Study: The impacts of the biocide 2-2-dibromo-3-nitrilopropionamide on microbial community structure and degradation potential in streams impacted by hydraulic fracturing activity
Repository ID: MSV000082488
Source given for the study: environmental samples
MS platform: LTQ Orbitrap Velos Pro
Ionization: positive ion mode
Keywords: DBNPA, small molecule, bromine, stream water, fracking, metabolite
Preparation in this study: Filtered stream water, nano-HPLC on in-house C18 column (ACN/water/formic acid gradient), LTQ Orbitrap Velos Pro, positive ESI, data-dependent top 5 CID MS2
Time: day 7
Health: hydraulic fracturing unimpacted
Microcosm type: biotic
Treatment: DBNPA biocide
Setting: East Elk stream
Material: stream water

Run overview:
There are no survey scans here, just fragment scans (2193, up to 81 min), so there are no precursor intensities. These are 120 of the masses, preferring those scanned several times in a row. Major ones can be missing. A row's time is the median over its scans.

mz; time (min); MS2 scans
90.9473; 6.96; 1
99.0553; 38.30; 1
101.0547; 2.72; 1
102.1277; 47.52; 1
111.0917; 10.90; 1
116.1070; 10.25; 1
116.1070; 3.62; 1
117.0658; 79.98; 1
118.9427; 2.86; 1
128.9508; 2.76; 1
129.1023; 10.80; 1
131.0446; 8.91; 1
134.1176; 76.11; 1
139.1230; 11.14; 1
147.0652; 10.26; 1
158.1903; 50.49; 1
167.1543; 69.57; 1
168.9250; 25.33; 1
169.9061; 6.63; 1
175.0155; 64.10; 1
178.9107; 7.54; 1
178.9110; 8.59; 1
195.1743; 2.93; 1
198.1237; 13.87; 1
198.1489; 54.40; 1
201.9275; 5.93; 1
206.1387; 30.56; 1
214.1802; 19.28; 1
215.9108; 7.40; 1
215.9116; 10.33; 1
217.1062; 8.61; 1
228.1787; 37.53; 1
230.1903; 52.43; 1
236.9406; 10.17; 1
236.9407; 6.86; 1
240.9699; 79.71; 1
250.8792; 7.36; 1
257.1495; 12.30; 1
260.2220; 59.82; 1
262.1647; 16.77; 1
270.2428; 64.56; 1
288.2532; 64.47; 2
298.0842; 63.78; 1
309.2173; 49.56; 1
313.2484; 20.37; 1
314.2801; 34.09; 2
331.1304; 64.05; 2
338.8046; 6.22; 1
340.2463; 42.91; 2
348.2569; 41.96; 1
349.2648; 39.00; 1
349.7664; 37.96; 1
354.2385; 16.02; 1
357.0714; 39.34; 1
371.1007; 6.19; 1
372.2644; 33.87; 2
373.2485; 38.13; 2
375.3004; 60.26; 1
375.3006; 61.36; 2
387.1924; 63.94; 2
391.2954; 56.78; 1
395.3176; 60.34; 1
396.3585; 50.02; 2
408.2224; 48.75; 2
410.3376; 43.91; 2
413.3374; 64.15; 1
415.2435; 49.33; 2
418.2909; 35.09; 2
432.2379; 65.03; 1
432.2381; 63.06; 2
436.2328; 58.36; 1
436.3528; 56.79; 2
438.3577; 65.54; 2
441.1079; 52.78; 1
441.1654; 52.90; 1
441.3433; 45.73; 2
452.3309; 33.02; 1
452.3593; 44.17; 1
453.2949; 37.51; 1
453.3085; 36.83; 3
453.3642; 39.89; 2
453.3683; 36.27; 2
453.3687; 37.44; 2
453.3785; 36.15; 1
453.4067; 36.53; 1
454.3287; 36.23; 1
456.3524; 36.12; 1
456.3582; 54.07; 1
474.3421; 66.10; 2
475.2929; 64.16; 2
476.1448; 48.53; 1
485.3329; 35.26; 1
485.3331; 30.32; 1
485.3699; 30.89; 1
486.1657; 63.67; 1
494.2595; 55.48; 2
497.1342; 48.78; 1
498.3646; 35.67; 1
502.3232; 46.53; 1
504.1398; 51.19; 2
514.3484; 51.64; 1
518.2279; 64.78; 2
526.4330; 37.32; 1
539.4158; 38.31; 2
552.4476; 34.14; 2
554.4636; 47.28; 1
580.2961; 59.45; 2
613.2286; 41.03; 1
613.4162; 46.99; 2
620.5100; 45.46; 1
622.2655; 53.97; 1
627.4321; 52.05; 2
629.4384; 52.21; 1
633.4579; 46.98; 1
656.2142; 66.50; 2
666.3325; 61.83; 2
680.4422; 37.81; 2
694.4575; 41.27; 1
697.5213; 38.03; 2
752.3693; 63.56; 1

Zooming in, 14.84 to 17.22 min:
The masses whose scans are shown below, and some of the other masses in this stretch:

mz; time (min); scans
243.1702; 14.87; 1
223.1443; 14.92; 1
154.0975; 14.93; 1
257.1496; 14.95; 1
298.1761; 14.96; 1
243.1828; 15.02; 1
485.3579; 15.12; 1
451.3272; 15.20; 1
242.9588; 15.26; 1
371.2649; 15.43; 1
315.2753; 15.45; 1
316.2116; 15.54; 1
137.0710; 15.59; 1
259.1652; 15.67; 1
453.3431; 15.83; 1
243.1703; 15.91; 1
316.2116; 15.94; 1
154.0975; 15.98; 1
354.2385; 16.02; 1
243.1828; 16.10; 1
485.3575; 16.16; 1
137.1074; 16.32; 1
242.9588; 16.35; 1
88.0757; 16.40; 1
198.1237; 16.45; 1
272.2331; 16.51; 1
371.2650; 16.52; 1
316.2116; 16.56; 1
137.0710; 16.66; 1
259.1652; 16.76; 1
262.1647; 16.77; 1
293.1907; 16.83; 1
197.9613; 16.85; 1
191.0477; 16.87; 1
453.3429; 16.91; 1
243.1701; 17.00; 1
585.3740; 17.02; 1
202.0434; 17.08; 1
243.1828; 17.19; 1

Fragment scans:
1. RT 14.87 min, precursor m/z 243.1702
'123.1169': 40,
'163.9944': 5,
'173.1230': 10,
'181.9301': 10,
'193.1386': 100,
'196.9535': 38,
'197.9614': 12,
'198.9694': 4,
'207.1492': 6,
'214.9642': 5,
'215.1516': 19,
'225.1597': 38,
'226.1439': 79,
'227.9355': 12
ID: Ion C12H23N2O3+, likely [M+H]+ of C12H22N2O3; structure open. Some main peaks are unassigned, so the spectrum may be mixed.

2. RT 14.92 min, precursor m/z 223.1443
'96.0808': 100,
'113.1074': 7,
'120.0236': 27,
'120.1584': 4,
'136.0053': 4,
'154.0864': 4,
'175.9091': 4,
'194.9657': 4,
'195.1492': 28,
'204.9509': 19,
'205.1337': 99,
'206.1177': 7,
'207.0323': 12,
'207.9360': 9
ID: Tentative composition C12H19N2O2+. This ion alone may not settle the call. Estimated probability 0.58.
Peaks:
206.1177 C12H16NO2+ loss of NH3
205.1337 C12H17N2O+ loss of H2O
195.1492 C11H19N2O+ loss of CO
113.1074 C6H13N2+
96.0808 C6H10N+

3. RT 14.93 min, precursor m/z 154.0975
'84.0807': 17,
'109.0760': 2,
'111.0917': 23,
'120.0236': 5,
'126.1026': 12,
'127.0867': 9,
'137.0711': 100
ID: The ion is C7H12N3O+. Estimated probability 1.00.
Peaks:
137.0711 C7H9N2O+ loss of NH3
127.0867 C6H11N2O+ loss of HCN
126.1026 C6H12N3+ loss of CO
111.0917 C6H11N2+ loss of HNCO
84.0807 C5H10N+ loss of C2H2N2O

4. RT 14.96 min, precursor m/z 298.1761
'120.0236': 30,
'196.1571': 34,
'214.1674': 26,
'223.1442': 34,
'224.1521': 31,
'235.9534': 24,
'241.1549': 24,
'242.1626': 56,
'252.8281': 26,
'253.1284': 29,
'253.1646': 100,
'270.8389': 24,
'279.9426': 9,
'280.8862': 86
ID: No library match. No confident formula. Mass differences fit C2H5NO2 to 223.1442.

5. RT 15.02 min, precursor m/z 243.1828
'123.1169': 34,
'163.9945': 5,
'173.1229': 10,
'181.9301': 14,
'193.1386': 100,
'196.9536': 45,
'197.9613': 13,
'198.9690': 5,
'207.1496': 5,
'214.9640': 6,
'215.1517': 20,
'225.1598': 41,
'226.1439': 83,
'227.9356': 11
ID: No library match. No confident formula. Mass differences fit C2H4 to 215.1517. Low-mass fragments fit 123.1169 C9H15+.

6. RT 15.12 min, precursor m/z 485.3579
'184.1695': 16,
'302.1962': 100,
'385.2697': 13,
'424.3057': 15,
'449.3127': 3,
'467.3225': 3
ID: Tentative composition C26H49N2O6+. Estimated probability 0.54.
Peaks:
424.3057 C24H42NO5+ loss of C2H7NO
385.2697 C20H37N2O5+
302.1962 C15H28NO5+
184.1695 C11H22NO+
Possible structures for C26H48N2O6 [M+H]+ (probability):
0.09 CC1(C)CC(OC(=O)CCC(=O)OC2CC(C)(C)N(CCO)C(C)(C)C2)CC(C)(C)N1CCO
0.09 CCON1C(C)(C)CC(OC(=O)CCC(=O)OC2CC(C)(C)N(OCC)C(C)(C)C2)CC1(C)C
0.04 CC(O)N1C(C)(C)CC(OC(=O)CCC(=O)OC2CC(C)(C)N(C(C)O)C(C)(C)C2)CC1(C)C
0.03 CC1(C)CC(O)CC(C)(C)N1CCOC(=O)CCC(=O)OCCN1C(C)(C)CC(O)CC1(C)C (in silico)
0.75 other

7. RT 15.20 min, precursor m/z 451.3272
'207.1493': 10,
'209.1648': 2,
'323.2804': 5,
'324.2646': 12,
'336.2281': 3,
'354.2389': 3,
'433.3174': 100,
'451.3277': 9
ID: Ion C24H43N4O4+, likely [M+H]+ of C24H42N4O4; structure open. Estimated probability 0.90. Class: Lactams.
Peaks:
451.3277 C24H43N4O4+ (precursor)
433.3174 C24H41N4O3+ loss of H2O
324.2646 C18H34N3O2+
323.2804 C18H35N4O+
207.1493 C12H19N2O+
Possible structures for C24H42N4O4 [M+H]+ (probability):
0.17 O=C1CCCCC(=O)NCCCCCCNC(=O)CCCCC(=O)NCCCCC=CN1 (in silico)
0.83 other

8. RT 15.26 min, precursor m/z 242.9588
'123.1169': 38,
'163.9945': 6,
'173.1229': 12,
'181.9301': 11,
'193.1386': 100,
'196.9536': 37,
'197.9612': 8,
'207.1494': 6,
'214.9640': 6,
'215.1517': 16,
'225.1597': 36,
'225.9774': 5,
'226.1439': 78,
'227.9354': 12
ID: Reads as iron adduct ion (FeC7H7O6+). Estimated probability 0.52.

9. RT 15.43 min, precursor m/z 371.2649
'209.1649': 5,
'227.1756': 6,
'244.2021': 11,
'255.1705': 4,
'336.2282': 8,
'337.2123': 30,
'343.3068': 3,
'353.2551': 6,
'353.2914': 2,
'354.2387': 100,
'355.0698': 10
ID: Ion C18H35N4O4+, likely [M+H]+ of C18H34N4O4; structure open. Estimated probability 0.98.
Peaks:
354.2387 C18H32N3O4+ loss of NH3
353.2551 C18H33N4O3+ loss of H2O
336.2282 C18H30N3O3+ loss of H2O + NH3
255.1705 C13H23N2O3+
244.2021 C12H26N3O2+
227.1756 C12H23N2O2+
209.1649 C12H21N2O+
Possible structures for C18H34N4O4 [M+H]+ (probability):
0.39 N'-[6-[(6-amino-6-oxohexanoyl)amino]hexyl]hexanediamide, NC(=O)CCCCC(=O)NCCCCCCNC(=O)CCCCC(N)=O
0.61 other

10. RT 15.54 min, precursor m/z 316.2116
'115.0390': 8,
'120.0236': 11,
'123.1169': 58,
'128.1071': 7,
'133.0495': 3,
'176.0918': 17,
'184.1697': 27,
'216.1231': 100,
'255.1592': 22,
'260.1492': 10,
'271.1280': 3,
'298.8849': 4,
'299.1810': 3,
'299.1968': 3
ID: Ion C16H30NO5+, likely [M+H]+ of C16H29NO5; structure open. Estimated probability 0.79.
Peaks:
260.1492 C12H22NO5+ loss of C4H8
255.1592 C14H23O4+ loss of C2H7NO
216.1231 C10H18NO4+
184.1697 C11H22NO+
176.0918 C7H14NO4+
128.1071 C7H14NO+
123.1169 C9H15+
115.0390 C5H7O3+
Possible structures for C16H29NO5 [M+H]+ (probability):
0.44 COC(=O)CCC(=O)OCCN1C(C)(C)CC(O)CC1(C)C
0.12 C=C(CC(=O)OC)OOCCN1C(C)(C)CC(O)CC1(C)C
0.04 COC(=O)CCC(=O)OCCN1C(C)(C)CCC(O)C1(C)C
0.40 other

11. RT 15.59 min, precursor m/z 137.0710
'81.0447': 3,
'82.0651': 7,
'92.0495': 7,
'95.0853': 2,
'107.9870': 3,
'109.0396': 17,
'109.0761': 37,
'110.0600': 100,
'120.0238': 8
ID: The ion is C7H9N2O+. Estimated probability 1.00.
Peaks:
110.0600 C6H8NO+ loss of HCN
109.0761 C6H9N2+ loss of CO
109.0396 C5H5N2O+ loss of C2H4
92.0495 C6H6N+ loss of CH3NO
82.0651 C5H8N+ loss of C2HNO

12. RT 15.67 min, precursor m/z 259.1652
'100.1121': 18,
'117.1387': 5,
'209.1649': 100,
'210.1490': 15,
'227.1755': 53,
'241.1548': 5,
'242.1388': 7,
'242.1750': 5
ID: Ion C12H23N2O4+, likely [M+H]+ of C12H22N2O4; structure open.

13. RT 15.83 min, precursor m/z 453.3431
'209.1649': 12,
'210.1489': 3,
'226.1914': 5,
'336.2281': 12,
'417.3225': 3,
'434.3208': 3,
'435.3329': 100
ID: Tentatively O=C1CCCCC(=O)NCCCCCCNC(=O)CCCCC(=O)NCCCCCCN1 (C24H44N4O4, [M+H]+). Estimated probability 0.64. Class: Lactams.
Peaks:
435.3329 C24H43N4O3+ loss of H2O
336.2281 C18H30N3O3+
226.1914 C12H24N3O+
209.1649 C12H21N2O+
Possible structures for C24H44N4O4 [M+H]+ (probability):
0.64 O=C1CCCCC(=O)NCCCCCCNC(=O)CCCCC(=O)NCCCCCCN1
0.08 O=C1CCCCCNC(=O)CCCCCNC(=O)CCCCCNC(=O)CCCCCN1
0.28 other

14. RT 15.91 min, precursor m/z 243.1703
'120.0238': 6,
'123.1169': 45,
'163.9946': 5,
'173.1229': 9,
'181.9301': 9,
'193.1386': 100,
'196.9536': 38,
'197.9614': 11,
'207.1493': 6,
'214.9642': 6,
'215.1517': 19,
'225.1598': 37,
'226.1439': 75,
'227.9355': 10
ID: Ion C12H23N2O3+, likely [M+H]+ of C12H22N2O3; structure open. Estimated probability 0.87.
Peaks:
226.1439 C12H20NO3+ loss of NH3
225.1598 C12H21N2O2+ loss of H2O
207.1493 C12H19N2O+ loss of 2 H2O
123.1169 C9H15+
Possible structures for C12H22N2O3 [M+H]+ (probability):
0.13 NCCCCCCNC(=O)CC=CCC(=O)O (in silico)
0.87 other

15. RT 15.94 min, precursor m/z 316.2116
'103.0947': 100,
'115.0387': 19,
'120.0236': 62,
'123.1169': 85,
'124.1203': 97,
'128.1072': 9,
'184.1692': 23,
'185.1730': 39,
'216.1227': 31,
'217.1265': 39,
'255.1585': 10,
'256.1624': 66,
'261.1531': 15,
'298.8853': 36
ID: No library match. No confident formula. Mass differences fit C5H8O4 to 184.1692. Low-mass fragments fit 123.1169 C9H15+, 115.0387 C5H7O3+.

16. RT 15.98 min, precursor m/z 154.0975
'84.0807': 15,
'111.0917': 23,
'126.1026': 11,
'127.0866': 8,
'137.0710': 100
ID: The ion is C7H12N3O+. Estimated probability 1.00.
Peaks:
137.0710 C7H9N2O+ loss of NH3
127.0866 C6H11N2O+ loss of HCN
126.1026 C6H12N3+ loss of CO
111.0917 C6H11N2+ loss of HNCO
84.0807 C5H10N+ loss of C2H2N2O

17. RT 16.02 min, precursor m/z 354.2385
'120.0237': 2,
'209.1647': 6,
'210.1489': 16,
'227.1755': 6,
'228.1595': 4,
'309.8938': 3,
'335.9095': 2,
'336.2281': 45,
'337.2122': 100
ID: The ion is C18H32N3O4+. Estimated probability 1.00.
Peaks:
337.2122 C18H29N2O4+ loss of NH3
336.2281 C18H30N3O3+ loss of H2O
228.1595 C12H22NO3+
227.1755 C12H23N2O2+
210.1489 C12H20NO2+
209.1647 C12H21N2O+

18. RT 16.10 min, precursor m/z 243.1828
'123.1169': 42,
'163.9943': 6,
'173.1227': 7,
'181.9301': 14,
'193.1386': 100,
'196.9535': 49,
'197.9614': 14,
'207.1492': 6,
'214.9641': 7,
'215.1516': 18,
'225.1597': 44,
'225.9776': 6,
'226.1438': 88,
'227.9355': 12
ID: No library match. No confident formula. Mass differences fit C2H4 to 215.1516. Low-mass fragments fit 123.1169 C9H15+.

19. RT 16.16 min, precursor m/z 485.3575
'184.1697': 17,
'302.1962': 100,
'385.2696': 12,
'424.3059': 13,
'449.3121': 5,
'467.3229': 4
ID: Tentative composition C26H49N2O6+. Estimated probability 0.54.
Peaks:
424.3059 C24H42NO5+ loss of C2H7NO
385.2696 C20H37N2O5+
302.1962 C15H28NO5+
184.1697 C11H22NO+
Possible structures for C26H48N2O6 [M+H]+ (probability):
0.09 CC1(C)CC(OC(=O)CCC(=O)OC2CC(C)(C)N(CCO)C(C)(C)C2)CC(C)(C)N1CCO
0.09 CCON1C(C)(C)CC(OC(=O)CCC(=O)OC2CC(C)(C)N(OCC)C(C)(C)C2)CC1(C)C
0.04 CC(O)N1C(C)(C)CC(OC(=O)CCC(=O)OC2CC(C)(C)N(C(C)O)C(C)(C)C2)CC1(C)C
0.03 CC1(C)CC(O)CC(C)(C)N1CCOC(=O)CCC(=O)OCCN1C(C)(C)CC(O)CC1(C)C (in silico)
0.75 other

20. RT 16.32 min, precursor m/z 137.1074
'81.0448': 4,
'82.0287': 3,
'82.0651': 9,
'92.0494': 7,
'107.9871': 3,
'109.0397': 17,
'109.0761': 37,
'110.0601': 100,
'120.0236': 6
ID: Tentative composition C8H13N2+. This spectrum alone may not be enough to confirm it. Some main peaks are unassigned, so the spectrum may be mixed.

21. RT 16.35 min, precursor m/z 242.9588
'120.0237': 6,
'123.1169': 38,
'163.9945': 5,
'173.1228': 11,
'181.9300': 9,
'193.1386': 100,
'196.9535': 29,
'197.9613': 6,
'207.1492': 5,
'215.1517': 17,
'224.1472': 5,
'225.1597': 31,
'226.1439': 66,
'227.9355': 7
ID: Reads as iron adduct ion (FeC7H7O6+). Estimated probability 0.52.

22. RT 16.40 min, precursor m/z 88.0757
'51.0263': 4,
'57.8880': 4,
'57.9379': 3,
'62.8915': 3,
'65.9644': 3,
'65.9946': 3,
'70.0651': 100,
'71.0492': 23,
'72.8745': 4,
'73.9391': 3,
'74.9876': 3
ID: Ion C4H10NO+, likely [M+H]+ of C4H9NO; structure open. This scan alone may not settle the call. Estimated probability 0.83.
Peaks:
71.0492 C4H7O+ loss of NH3
70.0651 C4H8N+ loss of H2O
Possible structures for C4H9NO [M+H]+ (probability):
0.15 3-aminobut-3-en-2-ol, C=C(N)C(C)O
0.13 2-methylazetidin-2-ol, CC1(O)CCN1
0.06 3-methylazetidin-2-ol, CC1CNC1O
0.03 2-(1-Aziridinyl)ethanol, OCCN1CC1
0.63 other

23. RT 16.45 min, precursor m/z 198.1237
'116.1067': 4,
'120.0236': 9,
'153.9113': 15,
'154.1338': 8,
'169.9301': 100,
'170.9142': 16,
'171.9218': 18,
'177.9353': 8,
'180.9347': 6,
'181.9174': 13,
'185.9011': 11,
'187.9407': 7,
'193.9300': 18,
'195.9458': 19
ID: Tentative composition C9H16N3O2+. Some main peaks are unassigned, so the spectrum may be mixed.

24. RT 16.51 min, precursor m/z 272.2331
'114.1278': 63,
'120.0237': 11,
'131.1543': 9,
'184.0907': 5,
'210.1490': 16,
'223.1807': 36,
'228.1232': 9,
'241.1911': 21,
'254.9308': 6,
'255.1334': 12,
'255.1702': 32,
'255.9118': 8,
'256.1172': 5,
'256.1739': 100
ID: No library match. No confident formula. Mass differences fit CH5N to 241.1911. Low-mass fragments fit 131.1543 C7H19N2+, 114.1278 C7H16N+.

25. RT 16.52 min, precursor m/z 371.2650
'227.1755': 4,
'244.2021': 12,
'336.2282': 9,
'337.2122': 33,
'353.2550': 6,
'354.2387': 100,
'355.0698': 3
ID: [M+H]+ of C18H34N4O4; a weak lead is N'-[6-[(6-amino-6-oxohexanoyl)amino]hexyl]hexanediamide, NC(=O)CCCCC(=O)NCCCCCCNC(=O)CCCCC(N)=O or something close to it. Estimated probability 0.50.
Peaks:
354.2387 C18H32N3O4+ loss of NH3
353.2550 C18H33N4O3+ loss of H2O
336.2282 C18H30N3O3+ loss of H2O + NH3
244.2021 C12H26N3O2+
227.1755 C12H23N2O2+
Possible structures for C18H34N4O4 [M+H]+ (probability):
0.39 N'-[6-[(6-amino-6-oxohexanoyl)amino]hexyl]hexanediamide, NC(=O)CCCCC(=O)NCCCCCCNC(=O)CCCCC(N)=O
0.61 other

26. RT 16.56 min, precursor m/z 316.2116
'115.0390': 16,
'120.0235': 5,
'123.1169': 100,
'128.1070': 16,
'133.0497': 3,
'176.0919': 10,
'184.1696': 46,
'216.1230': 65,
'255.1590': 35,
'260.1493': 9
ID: Ion C16H30NO5+, likely [M+H]+ of C16H29NO5; structure open. Estimated probability 0.81.
Peaks:
260.1493 C12H22NO5+ loss of C4H8
255.1590 C14H23O4+ loss of C2H7NO
216.1230 C10H18NO4+
184.1696 C11H22NO+
176.0919 C7H14NO4+
128.1070 C7H14NO+
123.1169 C9H15+
115.0390 C5H7O3+
Possible structures for C16H29NO5 [M+H]+ (probability):
0.44 COC(=O)CCC(=O)OCCN1C(C)(C)CC(O)CC1(C)C
0.12 C=C(CC(=O)OC)OOCCN1C(C)(C)CC(O)CC1(C)C
0.04 COC(=O)CCC(=O)OCCN1C(C)(C)CCC(O)C1(C)C
0.40 other

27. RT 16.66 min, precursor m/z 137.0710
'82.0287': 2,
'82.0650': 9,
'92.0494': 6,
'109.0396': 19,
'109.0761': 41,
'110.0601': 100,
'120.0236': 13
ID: The ion is C7H9N2O+. Estimated probability 1.00.
Peaks:
110.0601 C6H8NO+ loss of HCN
109.0761 C6H9N2+ loss of CO
109.0396 C5H5N2O+ loss of C2H4
92.0494 C6H6N+ loss of CH3NO
82.0650 C5H8N+ loss of C2HNO

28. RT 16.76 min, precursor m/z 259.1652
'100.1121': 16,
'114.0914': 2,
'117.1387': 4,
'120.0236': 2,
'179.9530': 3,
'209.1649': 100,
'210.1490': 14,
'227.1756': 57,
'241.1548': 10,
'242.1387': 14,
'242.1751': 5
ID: Ion C12H23N2O4+, likely [M+H]+ of C12H22N2O4; structure open.

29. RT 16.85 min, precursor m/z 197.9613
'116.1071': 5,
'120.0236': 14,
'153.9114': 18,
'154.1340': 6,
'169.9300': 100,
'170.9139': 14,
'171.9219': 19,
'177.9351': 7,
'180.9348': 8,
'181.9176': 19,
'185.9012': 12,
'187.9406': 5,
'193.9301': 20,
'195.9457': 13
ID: Reads as inorganic or metal-containing ion. Estimated probability 0.80.

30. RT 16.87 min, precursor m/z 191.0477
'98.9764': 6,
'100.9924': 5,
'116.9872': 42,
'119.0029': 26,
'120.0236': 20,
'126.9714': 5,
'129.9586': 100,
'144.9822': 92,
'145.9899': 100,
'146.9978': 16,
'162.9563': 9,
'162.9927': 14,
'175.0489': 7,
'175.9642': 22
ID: Reads as metal adduct ion. Estimated probability 0.59.

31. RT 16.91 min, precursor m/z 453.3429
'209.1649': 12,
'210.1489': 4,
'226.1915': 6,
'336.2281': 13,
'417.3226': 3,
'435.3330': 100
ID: Tentatively O=C1CCCCC(=O)NCCCCCCNC(=O)CCCCC(=O)NCCCCCCN1 (C24H44N4O4, [M+H]+). Estimated probability 0.64. Class: Lactams.
Peaks:
435.3330 C24H43N4O3+ loss of H2O
336.2281 C18H30N3O3+
226.1915 C12H24N3O+
209.1649 C12H21N2O+
Possible structures for C24H44N4O4 [M+H]+ (probability):
0.64 O=C1CCCCC(=O)NCCCCCCNC(=O)CCCCC(=O)NCCCCCCN1
0.08 O=C1CCCCCNC(=O)CCCCCNC(=O)CCCCCNC(=O)CCCCCN1
0.28 other

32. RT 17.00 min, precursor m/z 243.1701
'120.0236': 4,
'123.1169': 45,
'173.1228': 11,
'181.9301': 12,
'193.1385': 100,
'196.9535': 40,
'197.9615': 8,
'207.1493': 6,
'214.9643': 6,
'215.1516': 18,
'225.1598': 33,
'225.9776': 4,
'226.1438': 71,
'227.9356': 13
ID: Ion C12H23N2O3+, likely [M+H]+ of C12H22N2O3; structure open. Some main peaks are unassigned, so the spectrum may be mixed.

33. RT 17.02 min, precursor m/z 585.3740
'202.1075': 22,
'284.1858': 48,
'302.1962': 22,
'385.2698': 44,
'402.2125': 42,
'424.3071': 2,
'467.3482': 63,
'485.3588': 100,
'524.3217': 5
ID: Tentative composition C30H53N2O9+. Estimated probability 0.55.
Peaks:
524.3217 C28H46NO8+ loss of C2H7NO
485.3588 C26H49N2O6+
467.3482 C26H47N2O5+
402.2125 C19H32NO8+
385.2698 C20H37N2O5+
302.1962 C15H28NO5+
284.1858 C15H26NO4+
202.1075 C9H16NO4+

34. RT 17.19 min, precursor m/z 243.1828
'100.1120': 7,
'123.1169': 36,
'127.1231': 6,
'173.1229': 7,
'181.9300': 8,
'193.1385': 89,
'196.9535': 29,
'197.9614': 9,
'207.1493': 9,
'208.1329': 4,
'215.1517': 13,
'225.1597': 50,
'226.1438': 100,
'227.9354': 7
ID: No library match. No confident formula. Mass differences fit C2H4 to 215.1517. Low-mass fragments fit 127.1231 C7H15N2+, 123.1169 C9H15+, 100.1120 C6H14N+.

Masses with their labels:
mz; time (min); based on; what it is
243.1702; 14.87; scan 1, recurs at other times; probably C12H22N2O3 [M+H]+ (the spectrum may be mixed) (perhaps background, or a peak's tail)
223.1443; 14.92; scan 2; tentatively C12H19N2O2+
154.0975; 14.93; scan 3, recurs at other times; C7H12N3O+ (perhaps background, or a peak's tail)
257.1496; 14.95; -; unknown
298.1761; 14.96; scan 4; unknown
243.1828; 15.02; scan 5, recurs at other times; unknown (perhaps background, or a peak's tail)
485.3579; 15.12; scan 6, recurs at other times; tentatively C26H49N2O6+ (perhaps background, or a peak's tail)
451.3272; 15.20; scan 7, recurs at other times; probably C24H42N4O4 [M+H]+ (perhaps background, or a peak's tail)
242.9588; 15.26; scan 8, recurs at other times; probably an iron adduct ion (perhaps background, or a peak's tail)
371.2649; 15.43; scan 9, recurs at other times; probably C18H34N4O4 [M+H]+ (perhaps background, or a peak's tail)
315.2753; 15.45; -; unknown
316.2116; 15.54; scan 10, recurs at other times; probably C16H29NO5 [M+H]+ (perhaps background, or a peak's tail)
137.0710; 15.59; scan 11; C7H9N2O+
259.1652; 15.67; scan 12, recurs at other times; probably C12H22N2O4 [M+H]+ (perhaps background, or a peak's tail)
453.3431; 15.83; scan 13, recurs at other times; tentatively O=C1CCCCC(=O)NCCCCCCNC(=O)CCCCC(=O)NCCCCCCN1, C24H44N4O4 [M+H]+, usually a lab contaminant (perhaps background, or a peak's tail)
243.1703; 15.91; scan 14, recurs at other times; probably C12H22N2O3 [M+H]+ (perhaps background, or a peak's tail)
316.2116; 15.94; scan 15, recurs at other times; unknown (perhaps background, or a peak's tail)
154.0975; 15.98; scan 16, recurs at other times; C7H12N3O+ (perhaps background, or a peak's tail)
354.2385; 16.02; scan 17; C18H32N3O4+
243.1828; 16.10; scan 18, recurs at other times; unknown (perhaps background, or a peak's tail)
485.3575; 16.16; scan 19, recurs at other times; tentatively C26H49N2O6+ (perhaps background, or a peak's tail)
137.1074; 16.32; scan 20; tentatively C8H13N2+ (the spectrum may be mixed)
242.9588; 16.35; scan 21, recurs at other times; probably an iron adduct ion (perhaps background, or a peak's tail)
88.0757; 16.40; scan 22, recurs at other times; probably C4H9NO [M+H]+ (perhaps background, or a peak's tail)
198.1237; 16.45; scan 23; tentatively C9H16N3O2+ (the spectrum may be mixed)
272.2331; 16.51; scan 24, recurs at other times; unknown (perhaps background, or a peak's tail)
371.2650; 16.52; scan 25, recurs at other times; tentatively N'-[6-[(6-amino-6-oxohexanoyl)amino]hexyl]hexanediamide or an isomer, C18H34N4O4 [M+H]+, usually a lab contaminant (perhaps background, or a peak's tail)
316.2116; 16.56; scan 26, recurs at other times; probably C16H29NO5 [M+H]+ (perhaps background, or a peak's tail)
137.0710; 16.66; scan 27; C7H9N2O+
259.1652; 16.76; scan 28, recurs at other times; probably C12H22N2O4 [M+H]+ (perhaps background, or a peak's tail)
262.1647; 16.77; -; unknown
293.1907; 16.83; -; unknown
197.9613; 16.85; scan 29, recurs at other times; probably an inorganic or metal-containing ion (perhaps background, or a peak's tail)
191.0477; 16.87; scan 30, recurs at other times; probably a metal adduct ion (perhaps background, or a peak's tail)
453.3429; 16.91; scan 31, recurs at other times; tentatively O=C1CCCCC(=O)NCCCCCCNC(=O)CCCCC(=O)NCCCCCCN1, C24H44N4O4 [M+H]+, usually a lab contaminant (perhaps background, or a peak's tail)
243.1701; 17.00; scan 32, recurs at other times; probably C12H22N2O3 [M+H]+ (the spectrum may be mixed) (perhaps background, or a peak's tail)
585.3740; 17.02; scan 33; tentatively C30H53N2O9+
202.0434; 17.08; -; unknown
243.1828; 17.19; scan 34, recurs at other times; unknown (perhaps background, or a peak's tail)